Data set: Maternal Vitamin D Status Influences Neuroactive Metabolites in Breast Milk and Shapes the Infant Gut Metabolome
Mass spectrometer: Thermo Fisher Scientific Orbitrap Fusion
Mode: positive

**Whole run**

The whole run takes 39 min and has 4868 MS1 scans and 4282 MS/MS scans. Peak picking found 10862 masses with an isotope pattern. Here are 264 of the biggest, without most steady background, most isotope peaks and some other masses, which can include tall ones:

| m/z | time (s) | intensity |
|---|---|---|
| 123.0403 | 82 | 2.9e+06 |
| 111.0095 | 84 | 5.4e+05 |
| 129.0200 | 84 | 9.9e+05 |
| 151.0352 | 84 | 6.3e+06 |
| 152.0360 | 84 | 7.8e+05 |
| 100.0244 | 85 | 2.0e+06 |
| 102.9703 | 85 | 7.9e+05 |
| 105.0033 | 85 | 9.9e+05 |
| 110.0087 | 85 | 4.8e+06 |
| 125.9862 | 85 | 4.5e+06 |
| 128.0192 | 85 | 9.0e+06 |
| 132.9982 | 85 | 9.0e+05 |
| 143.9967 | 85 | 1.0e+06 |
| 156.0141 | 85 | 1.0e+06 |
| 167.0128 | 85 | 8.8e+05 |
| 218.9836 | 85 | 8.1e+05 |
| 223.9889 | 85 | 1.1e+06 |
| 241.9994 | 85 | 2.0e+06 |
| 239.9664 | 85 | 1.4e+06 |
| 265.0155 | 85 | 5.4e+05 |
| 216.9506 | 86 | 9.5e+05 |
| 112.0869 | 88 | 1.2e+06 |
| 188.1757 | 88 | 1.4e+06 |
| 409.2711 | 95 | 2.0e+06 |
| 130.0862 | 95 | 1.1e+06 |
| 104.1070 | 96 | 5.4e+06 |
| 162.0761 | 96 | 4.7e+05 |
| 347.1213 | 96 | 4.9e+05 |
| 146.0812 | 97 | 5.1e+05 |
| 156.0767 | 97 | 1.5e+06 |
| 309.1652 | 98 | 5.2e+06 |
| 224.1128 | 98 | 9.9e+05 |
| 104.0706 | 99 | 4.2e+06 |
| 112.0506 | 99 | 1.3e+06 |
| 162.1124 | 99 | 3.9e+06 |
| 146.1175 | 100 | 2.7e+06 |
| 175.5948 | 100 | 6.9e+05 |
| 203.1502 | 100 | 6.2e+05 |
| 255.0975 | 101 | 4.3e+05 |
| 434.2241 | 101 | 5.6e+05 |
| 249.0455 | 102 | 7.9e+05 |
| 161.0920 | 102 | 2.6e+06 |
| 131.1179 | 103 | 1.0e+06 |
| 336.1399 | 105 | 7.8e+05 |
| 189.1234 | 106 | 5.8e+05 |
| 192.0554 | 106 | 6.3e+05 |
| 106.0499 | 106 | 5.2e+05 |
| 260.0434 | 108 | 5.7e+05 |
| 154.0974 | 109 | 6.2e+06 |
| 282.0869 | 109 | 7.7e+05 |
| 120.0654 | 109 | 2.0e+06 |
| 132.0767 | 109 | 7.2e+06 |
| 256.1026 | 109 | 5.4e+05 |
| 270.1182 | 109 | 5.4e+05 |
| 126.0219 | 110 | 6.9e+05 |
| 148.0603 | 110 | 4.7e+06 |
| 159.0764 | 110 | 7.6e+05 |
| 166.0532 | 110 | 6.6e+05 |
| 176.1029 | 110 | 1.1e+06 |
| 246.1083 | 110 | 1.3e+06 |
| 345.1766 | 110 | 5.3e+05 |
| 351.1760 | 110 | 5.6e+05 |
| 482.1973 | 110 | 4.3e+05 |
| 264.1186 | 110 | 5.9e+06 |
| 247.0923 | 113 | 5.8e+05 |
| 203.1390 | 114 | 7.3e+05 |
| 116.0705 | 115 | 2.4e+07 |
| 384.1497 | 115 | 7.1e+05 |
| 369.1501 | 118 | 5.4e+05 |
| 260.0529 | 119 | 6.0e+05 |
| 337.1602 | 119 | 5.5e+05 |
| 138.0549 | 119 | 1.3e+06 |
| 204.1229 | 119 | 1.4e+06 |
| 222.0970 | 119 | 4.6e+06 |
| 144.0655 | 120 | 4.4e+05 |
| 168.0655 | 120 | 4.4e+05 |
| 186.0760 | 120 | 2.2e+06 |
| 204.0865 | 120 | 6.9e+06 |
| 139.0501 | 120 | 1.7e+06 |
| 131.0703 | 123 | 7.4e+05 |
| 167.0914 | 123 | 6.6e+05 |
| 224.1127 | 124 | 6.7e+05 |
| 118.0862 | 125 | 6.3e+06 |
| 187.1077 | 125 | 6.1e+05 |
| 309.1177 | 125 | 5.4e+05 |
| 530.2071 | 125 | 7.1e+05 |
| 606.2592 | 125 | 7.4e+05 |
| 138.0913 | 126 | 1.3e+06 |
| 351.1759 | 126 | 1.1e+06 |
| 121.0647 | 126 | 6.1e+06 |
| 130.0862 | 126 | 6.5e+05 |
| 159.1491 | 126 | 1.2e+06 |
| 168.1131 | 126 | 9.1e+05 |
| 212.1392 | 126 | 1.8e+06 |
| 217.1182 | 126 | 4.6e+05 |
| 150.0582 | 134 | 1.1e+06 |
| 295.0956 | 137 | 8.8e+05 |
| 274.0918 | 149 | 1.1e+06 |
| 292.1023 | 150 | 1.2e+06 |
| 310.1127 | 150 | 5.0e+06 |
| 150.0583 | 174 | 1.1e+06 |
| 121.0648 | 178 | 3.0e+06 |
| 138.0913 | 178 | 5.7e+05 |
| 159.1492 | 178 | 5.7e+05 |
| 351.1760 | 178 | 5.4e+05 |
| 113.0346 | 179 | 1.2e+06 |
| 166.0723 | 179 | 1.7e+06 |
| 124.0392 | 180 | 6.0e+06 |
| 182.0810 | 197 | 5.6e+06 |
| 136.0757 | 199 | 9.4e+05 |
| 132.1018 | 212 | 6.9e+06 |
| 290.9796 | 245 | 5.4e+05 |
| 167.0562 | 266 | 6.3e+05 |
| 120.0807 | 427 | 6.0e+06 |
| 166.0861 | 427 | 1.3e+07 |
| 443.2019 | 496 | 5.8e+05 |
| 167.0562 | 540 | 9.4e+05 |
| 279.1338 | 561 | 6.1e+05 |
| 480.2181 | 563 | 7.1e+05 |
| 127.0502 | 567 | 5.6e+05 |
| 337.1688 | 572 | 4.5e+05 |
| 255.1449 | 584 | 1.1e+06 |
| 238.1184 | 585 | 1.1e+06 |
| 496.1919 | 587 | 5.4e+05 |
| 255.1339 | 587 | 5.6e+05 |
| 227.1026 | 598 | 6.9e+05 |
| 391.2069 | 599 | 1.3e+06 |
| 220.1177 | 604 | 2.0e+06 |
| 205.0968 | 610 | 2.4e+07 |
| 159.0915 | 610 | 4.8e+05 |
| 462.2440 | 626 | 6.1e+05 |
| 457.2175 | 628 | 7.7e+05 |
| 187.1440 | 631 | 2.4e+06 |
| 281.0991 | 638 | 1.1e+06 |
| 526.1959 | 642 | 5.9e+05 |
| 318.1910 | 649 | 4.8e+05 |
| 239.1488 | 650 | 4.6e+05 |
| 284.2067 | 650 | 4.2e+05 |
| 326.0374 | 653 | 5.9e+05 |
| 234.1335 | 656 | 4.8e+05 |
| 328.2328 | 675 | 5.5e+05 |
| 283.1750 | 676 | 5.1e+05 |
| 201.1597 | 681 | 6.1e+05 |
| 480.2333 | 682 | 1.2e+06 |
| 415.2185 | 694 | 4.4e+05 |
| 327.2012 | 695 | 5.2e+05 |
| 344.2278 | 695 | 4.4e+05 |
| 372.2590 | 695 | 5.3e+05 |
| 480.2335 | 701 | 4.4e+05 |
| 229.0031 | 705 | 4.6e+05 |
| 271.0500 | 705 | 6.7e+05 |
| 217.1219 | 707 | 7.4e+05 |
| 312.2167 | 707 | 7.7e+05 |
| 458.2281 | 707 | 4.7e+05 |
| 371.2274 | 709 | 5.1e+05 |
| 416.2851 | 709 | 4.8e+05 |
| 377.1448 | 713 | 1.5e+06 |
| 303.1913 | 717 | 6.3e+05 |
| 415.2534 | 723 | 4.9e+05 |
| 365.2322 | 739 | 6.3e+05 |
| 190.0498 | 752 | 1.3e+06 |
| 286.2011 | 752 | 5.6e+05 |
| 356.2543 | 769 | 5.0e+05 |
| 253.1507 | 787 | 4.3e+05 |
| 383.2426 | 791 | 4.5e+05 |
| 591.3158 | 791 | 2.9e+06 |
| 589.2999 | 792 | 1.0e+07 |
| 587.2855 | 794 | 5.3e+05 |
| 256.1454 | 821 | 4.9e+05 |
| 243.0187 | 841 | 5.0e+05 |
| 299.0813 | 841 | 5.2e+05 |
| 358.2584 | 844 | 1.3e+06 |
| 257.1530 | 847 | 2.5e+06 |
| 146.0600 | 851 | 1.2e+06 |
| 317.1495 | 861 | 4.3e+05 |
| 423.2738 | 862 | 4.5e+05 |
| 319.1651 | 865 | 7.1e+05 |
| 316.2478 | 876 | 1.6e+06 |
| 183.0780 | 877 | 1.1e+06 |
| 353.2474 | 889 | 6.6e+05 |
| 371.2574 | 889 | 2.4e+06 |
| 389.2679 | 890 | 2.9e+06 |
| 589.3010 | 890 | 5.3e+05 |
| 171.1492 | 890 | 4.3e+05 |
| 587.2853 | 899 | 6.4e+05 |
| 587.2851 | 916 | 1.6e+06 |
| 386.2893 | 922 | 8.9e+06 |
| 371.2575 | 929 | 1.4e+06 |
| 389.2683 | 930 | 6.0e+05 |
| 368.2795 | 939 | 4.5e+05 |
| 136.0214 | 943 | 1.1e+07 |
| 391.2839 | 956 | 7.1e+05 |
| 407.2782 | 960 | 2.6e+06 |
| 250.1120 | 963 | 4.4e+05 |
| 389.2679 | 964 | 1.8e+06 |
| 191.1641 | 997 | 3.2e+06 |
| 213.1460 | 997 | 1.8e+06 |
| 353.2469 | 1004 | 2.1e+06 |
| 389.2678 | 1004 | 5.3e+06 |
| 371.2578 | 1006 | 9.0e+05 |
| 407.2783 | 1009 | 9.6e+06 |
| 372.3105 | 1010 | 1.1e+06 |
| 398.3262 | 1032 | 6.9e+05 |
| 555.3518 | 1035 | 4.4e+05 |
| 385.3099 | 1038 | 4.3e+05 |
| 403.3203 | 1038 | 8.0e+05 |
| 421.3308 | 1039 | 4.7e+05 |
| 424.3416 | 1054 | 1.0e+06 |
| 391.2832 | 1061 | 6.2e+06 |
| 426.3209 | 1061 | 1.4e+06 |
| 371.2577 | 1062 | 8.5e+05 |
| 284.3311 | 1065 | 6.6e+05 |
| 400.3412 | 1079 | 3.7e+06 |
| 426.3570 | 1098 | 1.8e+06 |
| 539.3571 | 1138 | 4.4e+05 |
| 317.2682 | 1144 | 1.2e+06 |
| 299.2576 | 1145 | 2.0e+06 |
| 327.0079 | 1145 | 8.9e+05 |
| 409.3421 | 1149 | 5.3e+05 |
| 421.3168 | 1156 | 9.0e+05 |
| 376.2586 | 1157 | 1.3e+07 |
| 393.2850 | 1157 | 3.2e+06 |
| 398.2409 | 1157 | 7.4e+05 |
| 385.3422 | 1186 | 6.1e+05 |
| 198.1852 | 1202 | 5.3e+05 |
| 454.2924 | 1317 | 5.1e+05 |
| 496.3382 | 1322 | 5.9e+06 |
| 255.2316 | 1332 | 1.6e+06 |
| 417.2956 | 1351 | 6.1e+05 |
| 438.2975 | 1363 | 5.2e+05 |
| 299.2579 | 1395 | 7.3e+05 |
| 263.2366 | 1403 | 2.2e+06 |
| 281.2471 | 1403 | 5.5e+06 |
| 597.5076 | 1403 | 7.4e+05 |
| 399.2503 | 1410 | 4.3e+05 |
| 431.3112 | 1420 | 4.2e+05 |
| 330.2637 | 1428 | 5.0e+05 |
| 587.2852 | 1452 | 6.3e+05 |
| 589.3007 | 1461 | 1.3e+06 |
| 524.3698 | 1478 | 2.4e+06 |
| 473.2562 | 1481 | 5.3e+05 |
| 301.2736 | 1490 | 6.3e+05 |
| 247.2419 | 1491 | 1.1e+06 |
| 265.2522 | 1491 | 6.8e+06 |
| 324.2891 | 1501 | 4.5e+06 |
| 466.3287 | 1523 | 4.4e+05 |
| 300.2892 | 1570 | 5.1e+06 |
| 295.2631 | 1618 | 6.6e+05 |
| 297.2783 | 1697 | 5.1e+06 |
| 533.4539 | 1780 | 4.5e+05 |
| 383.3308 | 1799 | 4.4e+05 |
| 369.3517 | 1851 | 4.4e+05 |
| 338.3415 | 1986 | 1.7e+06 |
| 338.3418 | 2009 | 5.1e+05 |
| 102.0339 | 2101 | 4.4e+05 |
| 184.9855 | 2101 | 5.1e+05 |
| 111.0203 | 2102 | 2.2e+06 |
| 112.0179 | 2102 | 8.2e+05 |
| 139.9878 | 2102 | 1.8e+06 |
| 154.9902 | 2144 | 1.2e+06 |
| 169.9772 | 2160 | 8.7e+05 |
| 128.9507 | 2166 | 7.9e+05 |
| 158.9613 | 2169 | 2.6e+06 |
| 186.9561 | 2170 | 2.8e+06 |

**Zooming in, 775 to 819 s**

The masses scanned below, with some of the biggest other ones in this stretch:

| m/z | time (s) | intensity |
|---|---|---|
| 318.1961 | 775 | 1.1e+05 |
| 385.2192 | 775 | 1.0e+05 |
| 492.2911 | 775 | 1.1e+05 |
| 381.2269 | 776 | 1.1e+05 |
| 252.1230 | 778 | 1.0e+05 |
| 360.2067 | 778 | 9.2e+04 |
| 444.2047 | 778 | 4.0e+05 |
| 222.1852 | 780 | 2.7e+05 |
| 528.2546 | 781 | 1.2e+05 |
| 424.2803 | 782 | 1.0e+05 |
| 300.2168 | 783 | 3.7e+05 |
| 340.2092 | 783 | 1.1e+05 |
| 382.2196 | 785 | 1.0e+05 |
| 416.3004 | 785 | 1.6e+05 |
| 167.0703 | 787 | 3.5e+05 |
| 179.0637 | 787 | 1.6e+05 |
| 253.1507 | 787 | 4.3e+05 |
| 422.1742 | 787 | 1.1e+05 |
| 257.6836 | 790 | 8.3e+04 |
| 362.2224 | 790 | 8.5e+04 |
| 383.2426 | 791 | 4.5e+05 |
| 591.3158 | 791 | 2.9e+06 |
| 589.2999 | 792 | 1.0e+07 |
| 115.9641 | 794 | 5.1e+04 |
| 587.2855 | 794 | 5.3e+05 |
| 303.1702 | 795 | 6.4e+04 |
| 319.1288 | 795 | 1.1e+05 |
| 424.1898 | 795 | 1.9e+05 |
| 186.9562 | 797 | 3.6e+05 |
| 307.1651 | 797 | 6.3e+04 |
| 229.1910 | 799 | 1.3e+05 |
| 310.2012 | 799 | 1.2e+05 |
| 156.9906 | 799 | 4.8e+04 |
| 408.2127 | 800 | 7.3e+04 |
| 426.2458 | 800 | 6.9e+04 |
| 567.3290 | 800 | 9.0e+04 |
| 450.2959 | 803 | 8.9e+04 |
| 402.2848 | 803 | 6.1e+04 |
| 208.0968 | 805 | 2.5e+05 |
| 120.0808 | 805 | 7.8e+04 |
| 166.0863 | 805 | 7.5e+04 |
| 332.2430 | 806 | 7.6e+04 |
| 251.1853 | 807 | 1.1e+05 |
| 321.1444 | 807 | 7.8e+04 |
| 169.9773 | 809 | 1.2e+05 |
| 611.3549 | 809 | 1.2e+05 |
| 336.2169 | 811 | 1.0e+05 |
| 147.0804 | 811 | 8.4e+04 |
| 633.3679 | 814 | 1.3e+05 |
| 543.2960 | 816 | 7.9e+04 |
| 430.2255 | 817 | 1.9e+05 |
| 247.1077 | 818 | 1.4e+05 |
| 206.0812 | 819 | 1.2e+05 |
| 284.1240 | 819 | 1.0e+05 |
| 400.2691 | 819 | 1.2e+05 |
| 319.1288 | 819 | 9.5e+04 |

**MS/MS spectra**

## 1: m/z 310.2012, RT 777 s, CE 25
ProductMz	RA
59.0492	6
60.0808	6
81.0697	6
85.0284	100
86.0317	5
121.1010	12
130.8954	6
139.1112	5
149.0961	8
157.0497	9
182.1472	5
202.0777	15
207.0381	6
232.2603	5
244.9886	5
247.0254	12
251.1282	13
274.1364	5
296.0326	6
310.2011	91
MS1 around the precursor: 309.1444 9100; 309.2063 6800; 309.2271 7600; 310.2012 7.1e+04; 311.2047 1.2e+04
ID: Level 3: CAR 10:3 | C17H27NO4 | [M+H]+.
Annotated peaks: 310.2011: precursor | 251.1282: C14H19O4+ (C3H9N lost) | 157.0497: C7H9O4+ | 149.0961: C10H13O+ | 139.1112: C9H15O+ | 121.1010: C9H13+ | 85.0284: C4H5O2+ | 81.0697: C6H9+ | 60.0808: C3H10N+ | 59.0492: C3H7O+

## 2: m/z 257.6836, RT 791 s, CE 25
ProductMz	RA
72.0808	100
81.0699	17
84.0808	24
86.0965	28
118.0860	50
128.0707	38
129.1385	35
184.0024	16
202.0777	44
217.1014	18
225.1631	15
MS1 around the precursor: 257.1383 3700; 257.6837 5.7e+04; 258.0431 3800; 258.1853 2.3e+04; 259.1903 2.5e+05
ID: Unassigned.

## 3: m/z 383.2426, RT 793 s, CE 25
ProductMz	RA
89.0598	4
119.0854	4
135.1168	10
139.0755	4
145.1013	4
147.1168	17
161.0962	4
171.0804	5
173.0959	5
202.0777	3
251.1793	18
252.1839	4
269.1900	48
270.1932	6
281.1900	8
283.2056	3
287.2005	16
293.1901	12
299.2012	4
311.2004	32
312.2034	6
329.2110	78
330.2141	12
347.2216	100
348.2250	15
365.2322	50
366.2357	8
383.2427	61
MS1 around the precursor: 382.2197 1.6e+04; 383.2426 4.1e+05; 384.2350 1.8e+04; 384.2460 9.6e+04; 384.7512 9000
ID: Ion C21H35O6+, likely [M+H]+ of C21H34O6; structure open. Confidence 0.97. Likely class: Steroids and steroid derivatives.
Annotated peaks: 383.2427: precursor | 365.2322: C21H33O5+ (H2O lost) | 347.2216: C21H31O4+ (2 H2O lost) | 329.2110: C21H29O3+ (3 H2O lost) | 311.2004: C21H27O2+ | 293.1901: C21H25O+ | 287.2005: C19H27O2+ | 281.1900: C20H25O+ | 269.1900: C19H25O+ | 251.1793: C19H23+ | 173.0959: C12H13O+ | 171.0804: C12H11O+ | 147.1168: C11H15+ | 135.1168: C10H15+ | 119.0854: C9H11+

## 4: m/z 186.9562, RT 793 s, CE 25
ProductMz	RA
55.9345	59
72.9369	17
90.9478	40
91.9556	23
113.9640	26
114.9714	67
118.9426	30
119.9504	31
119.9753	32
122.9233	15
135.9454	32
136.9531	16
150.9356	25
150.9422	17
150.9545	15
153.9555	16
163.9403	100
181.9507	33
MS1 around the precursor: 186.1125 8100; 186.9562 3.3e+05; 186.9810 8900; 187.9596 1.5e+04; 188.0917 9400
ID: Reads as inorganic or metal-containing ion. Confidence 0.80.

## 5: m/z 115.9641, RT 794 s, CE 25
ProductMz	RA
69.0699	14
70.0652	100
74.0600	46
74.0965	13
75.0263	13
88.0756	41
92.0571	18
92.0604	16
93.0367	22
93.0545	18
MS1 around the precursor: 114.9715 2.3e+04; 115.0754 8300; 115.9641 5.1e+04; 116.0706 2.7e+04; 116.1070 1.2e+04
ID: Not annotated.

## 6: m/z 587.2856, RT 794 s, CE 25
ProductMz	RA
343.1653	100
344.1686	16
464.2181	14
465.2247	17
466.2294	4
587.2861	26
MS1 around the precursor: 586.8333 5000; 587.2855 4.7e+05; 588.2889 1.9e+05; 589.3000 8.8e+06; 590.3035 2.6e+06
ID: Ion C33H39N4O6+, likely [M+H]+ of C33H38N4O6; structure open. Confidence 0.97. Likely class: Tetrapyrroles and derivatives.
Annotated peaks: 587.2861: precursor | 465.2247: C26H31N3O5+• | 464.2181: C26H30N3O5+ | 343.1653: C19H23N2O4+
Chance of each structure for C33H38N4O6 [M+H]+: C=CC1=C(C)C(Cc2[nH]c(C=C3N=C(CC4NC(=O)C(C)=C4C=C)C(C)=C3CCC(=O)O)c(CCC(=O)O)c2C)NC1=O (in silico), p=13% | none of these, p=87%

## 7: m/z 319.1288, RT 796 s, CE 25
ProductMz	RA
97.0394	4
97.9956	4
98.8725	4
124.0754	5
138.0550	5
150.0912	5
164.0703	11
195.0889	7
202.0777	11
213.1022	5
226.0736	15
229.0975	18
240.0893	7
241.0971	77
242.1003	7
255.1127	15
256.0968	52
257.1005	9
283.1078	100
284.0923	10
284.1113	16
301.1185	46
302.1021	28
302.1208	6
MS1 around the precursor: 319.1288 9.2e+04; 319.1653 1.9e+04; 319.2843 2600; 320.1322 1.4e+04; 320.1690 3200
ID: Ion C16H19N2O5+, likely [M+H]+ of C16H18N2O5; structure open. Confidence 0.98.
Annotated peaks: 302.1021: C16H16NO5+ (NH3 lost) | 301.1185: C16H17N2O4+ (H2O lost) | 284.0923: C16H14NO4+ (H2O + NH3 lost) | 283.1078: C16H15N2O3+ (2 H2O lost) | 256.0968: C15H14NO3+ (CH5NO2 lost) | 255.1127: C15H15N2O2+ (CH2O2 + H2O lost) | 241.0971: C14H13N2O2+ (C2H6O3 lost) | 229.0975: C13H13N2O2+ (C3H6O3 lost) | 226.0736: C13H10N2O2+• | 213.1022: C13H13N2O+ | 164.0703: C9H10NO2+ | 150.0912: C9H12NO+ | 138.0550: C7H8NO2+ | 124.0754: C7H10NO+ | 97.0394: C4H5N2O+
Chance of each structure for C16H18N2O5 [M+H]+: C=CC1=C(C)C(=O)NC1(O)C=C1NC(=O)C(CCC(=O)O)=C1C, p=19% | C=CC1=C(C)C(=O)NC1=CC1(O)NC(=O)C(CCC(=O)O)=C1C, p=8% | C=CC1=C(C)C(O)(C=C2NC(=O)C(CCC(=O)O)=C2C)NC1=O, p=6% | none of these, p=67%

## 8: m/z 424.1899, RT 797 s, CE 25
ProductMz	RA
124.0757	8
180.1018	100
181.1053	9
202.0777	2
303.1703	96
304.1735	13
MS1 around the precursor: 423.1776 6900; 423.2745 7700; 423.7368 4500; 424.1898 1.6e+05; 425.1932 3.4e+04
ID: Formula candidates: C20H30N3O5S+ 0.70. The first would be C20H29N3O5S as [M+H]+. Assuming C20H30N3O5S+: fragment formulas: 303.1703 C17H23N2O3+, 180.1018 C10H14NO2+, 124.0757 C7H10NO+.

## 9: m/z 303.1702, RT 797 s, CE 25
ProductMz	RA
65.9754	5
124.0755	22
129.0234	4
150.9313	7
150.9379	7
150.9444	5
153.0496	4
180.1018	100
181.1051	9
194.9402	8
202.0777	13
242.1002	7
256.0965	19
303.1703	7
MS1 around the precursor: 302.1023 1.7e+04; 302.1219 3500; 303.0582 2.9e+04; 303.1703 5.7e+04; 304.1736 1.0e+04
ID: Best ion formula, uncertain: C17H23N2O3+. This spectrum alone may not be enough to confirm it. Confidence 0.84.
Annotated peaks: 303.1703: precursor | 180.1018: C10H14NO2+ | 124.0755: C7H10NO+
Chance of each structure for C17H22N2O3 [M+H]+: CCC1=C(C)C(=O)NC1=Cc1[nH]c(C)c(CCC(=O)O)c1C, p=15% | CCC1=C(CC)C(=Cc2[nH]cc(CCC(=O)O)c2C)NC1=O, p=3% | none of these, p=82%

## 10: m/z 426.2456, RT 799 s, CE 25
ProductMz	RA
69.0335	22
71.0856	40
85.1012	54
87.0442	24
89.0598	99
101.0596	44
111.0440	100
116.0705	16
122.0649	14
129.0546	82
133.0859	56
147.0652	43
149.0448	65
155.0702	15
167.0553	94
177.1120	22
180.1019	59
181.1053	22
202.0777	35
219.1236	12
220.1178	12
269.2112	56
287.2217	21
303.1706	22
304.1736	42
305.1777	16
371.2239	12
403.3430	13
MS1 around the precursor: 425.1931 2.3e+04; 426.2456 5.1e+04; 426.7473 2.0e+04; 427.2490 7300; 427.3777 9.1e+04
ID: Formula candidates: C20H37NNaO7+ 0.20. By mass alone: 155.0702 C8H11O3+, 149.0448 C5H9O5+, 147.0652 C6H11O4+, 133.0859 C6H13O3+, 129.0546 C6H9O3+, 116.0705 C5H10NO2+, 111.0440 C6H7O2+, 101.0596 C5H9O2+, 89.0598 C4H9O2+, 87.0442 C4H7O2+, 85.1012 C6H13+, 71.0856 C5H11+, 69.0335 C4H5O+. Commonly read as 133.0859 (polyethylene glycol unit), 89.0598 (polyethylene glycol unit), though other structures fit.

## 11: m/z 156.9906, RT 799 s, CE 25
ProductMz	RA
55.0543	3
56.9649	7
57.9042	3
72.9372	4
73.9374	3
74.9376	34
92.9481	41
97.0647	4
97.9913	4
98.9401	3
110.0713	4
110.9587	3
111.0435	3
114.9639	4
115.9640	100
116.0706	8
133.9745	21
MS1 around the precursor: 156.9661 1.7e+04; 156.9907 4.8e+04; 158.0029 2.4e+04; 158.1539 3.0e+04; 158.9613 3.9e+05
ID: Reads as inorganic or metal-containing ion. Confidence 0.80.

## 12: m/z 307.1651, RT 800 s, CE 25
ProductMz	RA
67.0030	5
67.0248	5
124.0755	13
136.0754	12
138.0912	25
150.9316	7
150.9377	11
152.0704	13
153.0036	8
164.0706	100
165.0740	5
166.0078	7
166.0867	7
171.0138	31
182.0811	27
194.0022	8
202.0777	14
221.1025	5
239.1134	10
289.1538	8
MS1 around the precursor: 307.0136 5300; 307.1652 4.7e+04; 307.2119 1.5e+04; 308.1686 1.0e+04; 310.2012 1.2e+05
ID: Ion formula C16H23N2O4+; adduct and structure open. Confidence 0.99.
Annotated peaks: 289.1538: C16H21N2O3+ (H2O lost) | 182.0811: C9H12NO3+ | 166.0867: C9H12NO2+ | 164.0706: C9H10NO2+ | 152.0704: C8H10NO2+ | 138.0912: C8H12NO+ | 136.0754: C8H10NO+ | 124.0755: C7H10NO+

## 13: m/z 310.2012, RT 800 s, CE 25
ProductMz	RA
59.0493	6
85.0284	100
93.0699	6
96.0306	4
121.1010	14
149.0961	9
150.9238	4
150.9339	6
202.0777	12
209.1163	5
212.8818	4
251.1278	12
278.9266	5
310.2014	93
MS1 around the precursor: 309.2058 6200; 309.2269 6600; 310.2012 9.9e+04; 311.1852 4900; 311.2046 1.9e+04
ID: Ion formula C17H28NO4+; adduct and structure open. Confidence 0.96. Likely class: Fatty Acyls.
Annotated peaks: 310.2014: precursor | 251.1278: C14H19O4+ (C3H9N lost) | 209.1163: C12H17O3+ | 149.0961: C10H13O+ | 121.1010: C9H13+ | 93.0699: C7H9+ | 85.0284: C4H5O2+ | 59.0493: C3H7O+

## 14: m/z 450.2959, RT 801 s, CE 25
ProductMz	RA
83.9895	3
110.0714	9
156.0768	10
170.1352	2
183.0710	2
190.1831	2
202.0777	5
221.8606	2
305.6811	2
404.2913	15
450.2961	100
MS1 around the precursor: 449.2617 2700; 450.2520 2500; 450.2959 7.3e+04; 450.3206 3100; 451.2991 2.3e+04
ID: Best ion formula, uncertain: C24H40N3O5+. Confidence 0.72.
Annotated peaks: 450.2961: precursor | 404.2913: C23H38N3O3+ (CH2O2 lost) | 156.0768: C6H10N3O2+ | 110.0714: C5H8N3+

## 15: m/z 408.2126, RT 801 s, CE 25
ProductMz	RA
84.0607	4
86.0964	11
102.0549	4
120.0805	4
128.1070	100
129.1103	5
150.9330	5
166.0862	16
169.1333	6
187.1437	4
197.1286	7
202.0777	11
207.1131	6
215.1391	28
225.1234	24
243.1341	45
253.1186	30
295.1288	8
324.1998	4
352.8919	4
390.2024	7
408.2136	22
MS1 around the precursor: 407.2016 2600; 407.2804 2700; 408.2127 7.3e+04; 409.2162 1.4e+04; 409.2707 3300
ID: Ion C20H30N3O6+, likely [M+H]+ of C20H29N3O6; structure open. Confidence 0.98. Likely class: Polypeptides.
Annotated peaks: 408.2136: precursor | 390.2024: C20H28N3O5+ (H2O lost) | 295.1288: C14H19N2O5+ | 253.1186: C12H17N2O4+ | 243.1341: C11H19N2O4+ | 225.1234: C11H17N2O3+ | 215.1391: C10H19N2O3+ | 207.1131: C11H15N2O2+ | 197.1286: C10H17N2O2+ | 187.1437: C9H19N2O2+ | 169.1333: C9H17N2O+ | 166.0862: C9H12NO2+ | 128.1070: C7H14NO+ | 102.0549: C4H8NO2+ | 86.0964: C5H12N+
Chance of each structure for C20H29N3O6 [M+H]+: CC(=O)NC(CC(C)C)C(=O)NC(CO)C(=O)NC(Cc1ccccc1)C(=O)O (in silico), p=7% | CCC(C)C(NC(C)=O)C(=O)NC(CO)C(=O)NC(Cc1ccccc1)C(=O)O (in silico), p=6% | none of these, p=87%

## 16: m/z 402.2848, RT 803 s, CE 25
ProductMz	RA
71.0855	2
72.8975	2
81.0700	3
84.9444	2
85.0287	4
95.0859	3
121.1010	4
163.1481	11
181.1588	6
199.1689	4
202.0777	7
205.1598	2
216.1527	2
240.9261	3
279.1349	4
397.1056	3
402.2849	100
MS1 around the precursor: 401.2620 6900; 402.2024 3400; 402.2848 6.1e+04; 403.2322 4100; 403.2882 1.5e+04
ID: Best ion formula, uncertain: C21H40NO6+. This spectrum alone may not be enough to confirm it. Confidence 0.78.
Annotated peaks: 402.2849: precursor | 199.1689: C12H23O2+ | 181.1588: C12H21O+ | 163.1481: C12H19+ | 121.1010: C9H13+ | 95.0859: C7H11+ | 85.0287: C4H5O2+ | 81.0700: C6H9+ | 71.0855: C5H11+

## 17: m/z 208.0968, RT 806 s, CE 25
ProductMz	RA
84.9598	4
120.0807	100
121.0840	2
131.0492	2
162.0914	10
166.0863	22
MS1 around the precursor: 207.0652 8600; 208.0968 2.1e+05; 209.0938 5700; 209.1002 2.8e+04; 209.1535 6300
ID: [M+H]+ of N-acetylphenylalanine (C11H13NO3); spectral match. c1ccccc1CC(NC(C)=O)C(=O)O. Belongs to Carboxylic acids and derivatives.
Annotated peaks: 166.0863: C9H12NO2+ (C2H2O lost) | 162.0914: C10H12NO+ (CH2O2 lost) | 131.0492: C9H7O+ (C2H7NO2 lost) | 120.0807: C8H10N+ phenylalanine immonium

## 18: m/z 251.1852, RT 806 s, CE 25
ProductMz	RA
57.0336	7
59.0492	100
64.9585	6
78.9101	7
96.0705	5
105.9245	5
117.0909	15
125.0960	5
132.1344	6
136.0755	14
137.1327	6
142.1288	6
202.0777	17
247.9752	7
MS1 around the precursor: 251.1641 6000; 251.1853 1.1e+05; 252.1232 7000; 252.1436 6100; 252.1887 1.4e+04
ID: Ion C12H27O5+, likely [M+H]+ of C12H26O5; structure open. Confidence 0.94. Likely class: Organooxygen compounds.
Annotated peaks: 137.1327: C10H17+ | 125.0960: C8H13O+ | 117.0909: C6H13O2+ | 59.0492: C3H7O+ | 57.0336: C3H5O+
Chance of each structure for C12H26O5 [M+H]+: Tetrapropylene glycol, CC(O)COC(C)COC(C)COC(C)CO, p=48% | CC(O)COCC(C)OC(C)COCC(C)O, p=6% | 3-[3-[3-(3-hydroxypropoxy)propoxy]propoxy]propan-1-ol, OCCCOCCCOCCCOCCCO, p=5% | CC(O)COC(C)COCC(C)OCC(C)O, p=3% | none of these, p=38%

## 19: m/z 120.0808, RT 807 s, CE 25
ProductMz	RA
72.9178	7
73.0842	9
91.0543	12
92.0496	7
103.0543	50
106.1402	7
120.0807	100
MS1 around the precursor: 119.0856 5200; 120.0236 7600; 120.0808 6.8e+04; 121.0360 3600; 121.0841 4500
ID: Appears at about the same time as scan 17, whose fragments include this mass, so it may be a piece formed before the scan. Going by this scan only: Ion formula C8H10N+; adduct and structure open. Confidence 1.00.
Annotated peaks: 120.0807: precursor | 103.0543: C8H7+ (NH3 lost) | 92.0496: C6H6N+ (C2H4 lost) | 91.0543: C7H7+ (CH3N lost)

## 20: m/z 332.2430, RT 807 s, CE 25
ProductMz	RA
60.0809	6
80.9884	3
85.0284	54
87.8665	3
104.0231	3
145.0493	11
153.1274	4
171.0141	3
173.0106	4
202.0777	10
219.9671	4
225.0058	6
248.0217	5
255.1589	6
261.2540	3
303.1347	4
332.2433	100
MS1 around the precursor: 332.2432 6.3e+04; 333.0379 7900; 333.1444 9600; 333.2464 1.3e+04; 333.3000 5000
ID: Fragments are those of a acylcarnitine. Mass fits CAR 10:0;O, C17H33NO5, as [M+H]+.
Annotated peaks: 332.2433: precursor | 255.1589: C14H23O4+ | 153.1274: C10H17O+ | 145.0493: C6H9O4+ | 85.0284: C4H5O2+ | 60.0809: C3H10N+

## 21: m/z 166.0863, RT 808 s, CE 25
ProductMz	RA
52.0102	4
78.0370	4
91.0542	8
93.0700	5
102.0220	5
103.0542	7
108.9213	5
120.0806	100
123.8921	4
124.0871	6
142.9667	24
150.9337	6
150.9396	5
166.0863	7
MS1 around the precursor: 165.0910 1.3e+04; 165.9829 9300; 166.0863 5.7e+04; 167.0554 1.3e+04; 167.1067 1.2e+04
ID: Ion formula C9H12NO2+; adduct and structure open. Confidence 1.00. Likely class: Carboxylic acids and derivatives. May be an in-source fragment.
Annotated peaks: 166.0863: precursor | 120.0806: C8H10N+ (CH2O2 lost) | 103.0542: C8H7+ (CH5NO2 lost) | 93.0700: C7H9+ (C2H3NO2 lost) | 91.0542: C7H7+ (C2H5NO2 lost)

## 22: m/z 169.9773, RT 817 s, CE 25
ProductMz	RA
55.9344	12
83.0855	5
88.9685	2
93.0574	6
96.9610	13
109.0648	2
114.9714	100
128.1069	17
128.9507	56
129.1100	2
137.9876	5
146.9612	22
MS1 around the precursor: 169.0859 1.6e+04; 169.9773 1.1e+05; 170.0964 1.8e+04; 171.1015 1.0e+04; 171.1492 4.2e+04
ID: Reads as inorganic or metal-containing ion. Confidence 0.80.

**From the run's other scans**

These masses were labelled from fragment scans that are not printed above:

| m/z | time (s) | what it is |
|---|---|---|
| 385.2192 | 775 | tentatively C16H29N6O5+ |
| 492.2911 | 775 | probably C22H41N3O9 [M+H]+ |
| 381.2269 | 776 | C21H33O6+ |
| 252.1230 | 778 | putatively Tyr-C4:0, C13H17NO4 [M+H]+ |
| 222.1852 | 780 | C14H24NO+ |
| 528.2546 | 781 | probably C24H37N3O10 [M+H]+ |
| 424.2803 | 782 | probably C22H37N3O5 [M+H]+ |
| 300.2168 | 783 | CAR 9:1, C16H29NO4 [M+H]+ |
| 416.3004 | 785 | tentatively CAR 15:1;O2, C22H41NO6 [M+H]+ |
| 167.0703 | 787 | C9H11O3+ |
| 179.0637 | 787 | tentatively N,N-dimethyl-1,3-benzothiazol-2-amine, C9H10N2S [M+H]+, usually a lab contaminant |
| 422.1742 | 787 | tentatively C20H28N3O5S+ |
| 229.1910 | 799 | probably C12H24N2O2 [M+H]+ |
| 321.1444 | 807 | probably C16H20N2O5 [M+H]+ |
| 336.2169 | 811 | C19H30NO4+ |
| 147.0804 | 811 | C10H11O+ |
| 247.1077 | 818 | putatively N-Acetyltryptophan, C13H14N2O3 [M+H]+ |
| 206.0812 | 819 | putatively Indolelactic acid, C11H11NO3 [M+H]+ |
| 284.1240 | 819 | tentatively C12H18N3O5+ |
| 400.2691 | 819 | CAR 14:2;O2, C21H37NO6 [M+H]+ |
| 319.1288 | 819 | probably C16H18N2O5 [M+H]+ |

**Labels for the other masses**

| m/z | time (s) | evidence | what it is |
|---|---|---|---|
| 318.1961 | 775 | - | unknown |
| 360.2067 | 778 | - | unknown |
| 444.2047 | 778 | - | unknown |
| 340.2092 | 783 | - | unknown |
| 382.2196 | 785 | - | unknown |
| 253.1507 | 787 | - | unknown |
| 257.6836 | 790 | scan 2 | unknown |
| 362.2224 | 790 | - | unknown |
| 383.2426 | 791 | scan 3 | probably C21H34O6 [M+H]+ |
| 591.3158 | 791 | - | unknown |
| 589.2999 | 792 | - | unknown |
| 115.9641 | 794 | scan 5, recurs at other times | unknown (perhaps background, or a peak's tail) |
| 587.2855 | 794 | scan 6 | probably C33H38N4O6 [M+H]+ |
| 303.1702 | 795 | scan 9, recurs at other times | tentatively C17H23N2O3+ (perhaps background, or a peak's tail) |
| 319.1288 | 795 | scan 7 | probably C16H18N2O5 [M+H]+ |
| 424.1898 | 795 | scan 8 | unknown |
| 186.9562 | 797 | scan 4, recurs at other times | probably an inorganic or metal-containing ion (perhaps background, or a peak's tail) |
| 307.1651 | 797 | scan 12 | C16H23N2O4+ |
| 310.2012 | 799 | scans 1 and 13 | CAR 10:3, C17H27NO4 [M+H]+ |
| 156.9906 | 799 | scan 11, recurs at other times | probably an inorganic or metal-containing ion (perhaps background, or a peak's tail) |
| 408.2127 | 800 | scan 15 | probably C20H29N3O6 [M+H]+ |
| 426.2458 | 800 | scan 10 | unknown |
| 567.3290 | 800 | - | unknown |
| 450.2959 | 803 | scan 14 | tentatively C24H40N3O5+ |
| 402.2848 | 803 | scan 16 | tentatively C21H40NO6+ |
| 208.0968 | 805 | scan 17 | putatively N-acetylphenylalanine, C11H13NO3 [M+H]+ |
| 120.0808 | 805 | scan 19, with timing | C8H10N+, probably an in-source fragment of the molecule that gives 208.0968 (putatively N-acetylphenylalanine) |
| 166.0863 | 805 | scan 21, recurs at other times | C9H12NO2+ (perhaps background, or a peak's tail) |
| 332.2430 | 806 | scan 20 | CAR 10:0;O, C17H33NO5 [M+H]+ |
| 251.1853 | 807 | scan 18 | probably C12H26O5 [M+H]+ |
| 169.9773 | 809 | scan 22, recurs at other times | probably an inorganic or metal-containing ion (perhaps background, or a peak's tail) |
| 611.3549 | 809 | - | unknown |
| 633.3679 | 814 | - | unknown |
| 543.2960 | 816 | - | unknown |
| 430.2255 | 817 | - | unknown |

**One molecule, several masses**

- At 805 s, 2 masses probably come from one molecule, putatively N-acetylphenylalanine (C11H13NO3): 208.0968 [M+H]+ and 120.0808 fragment.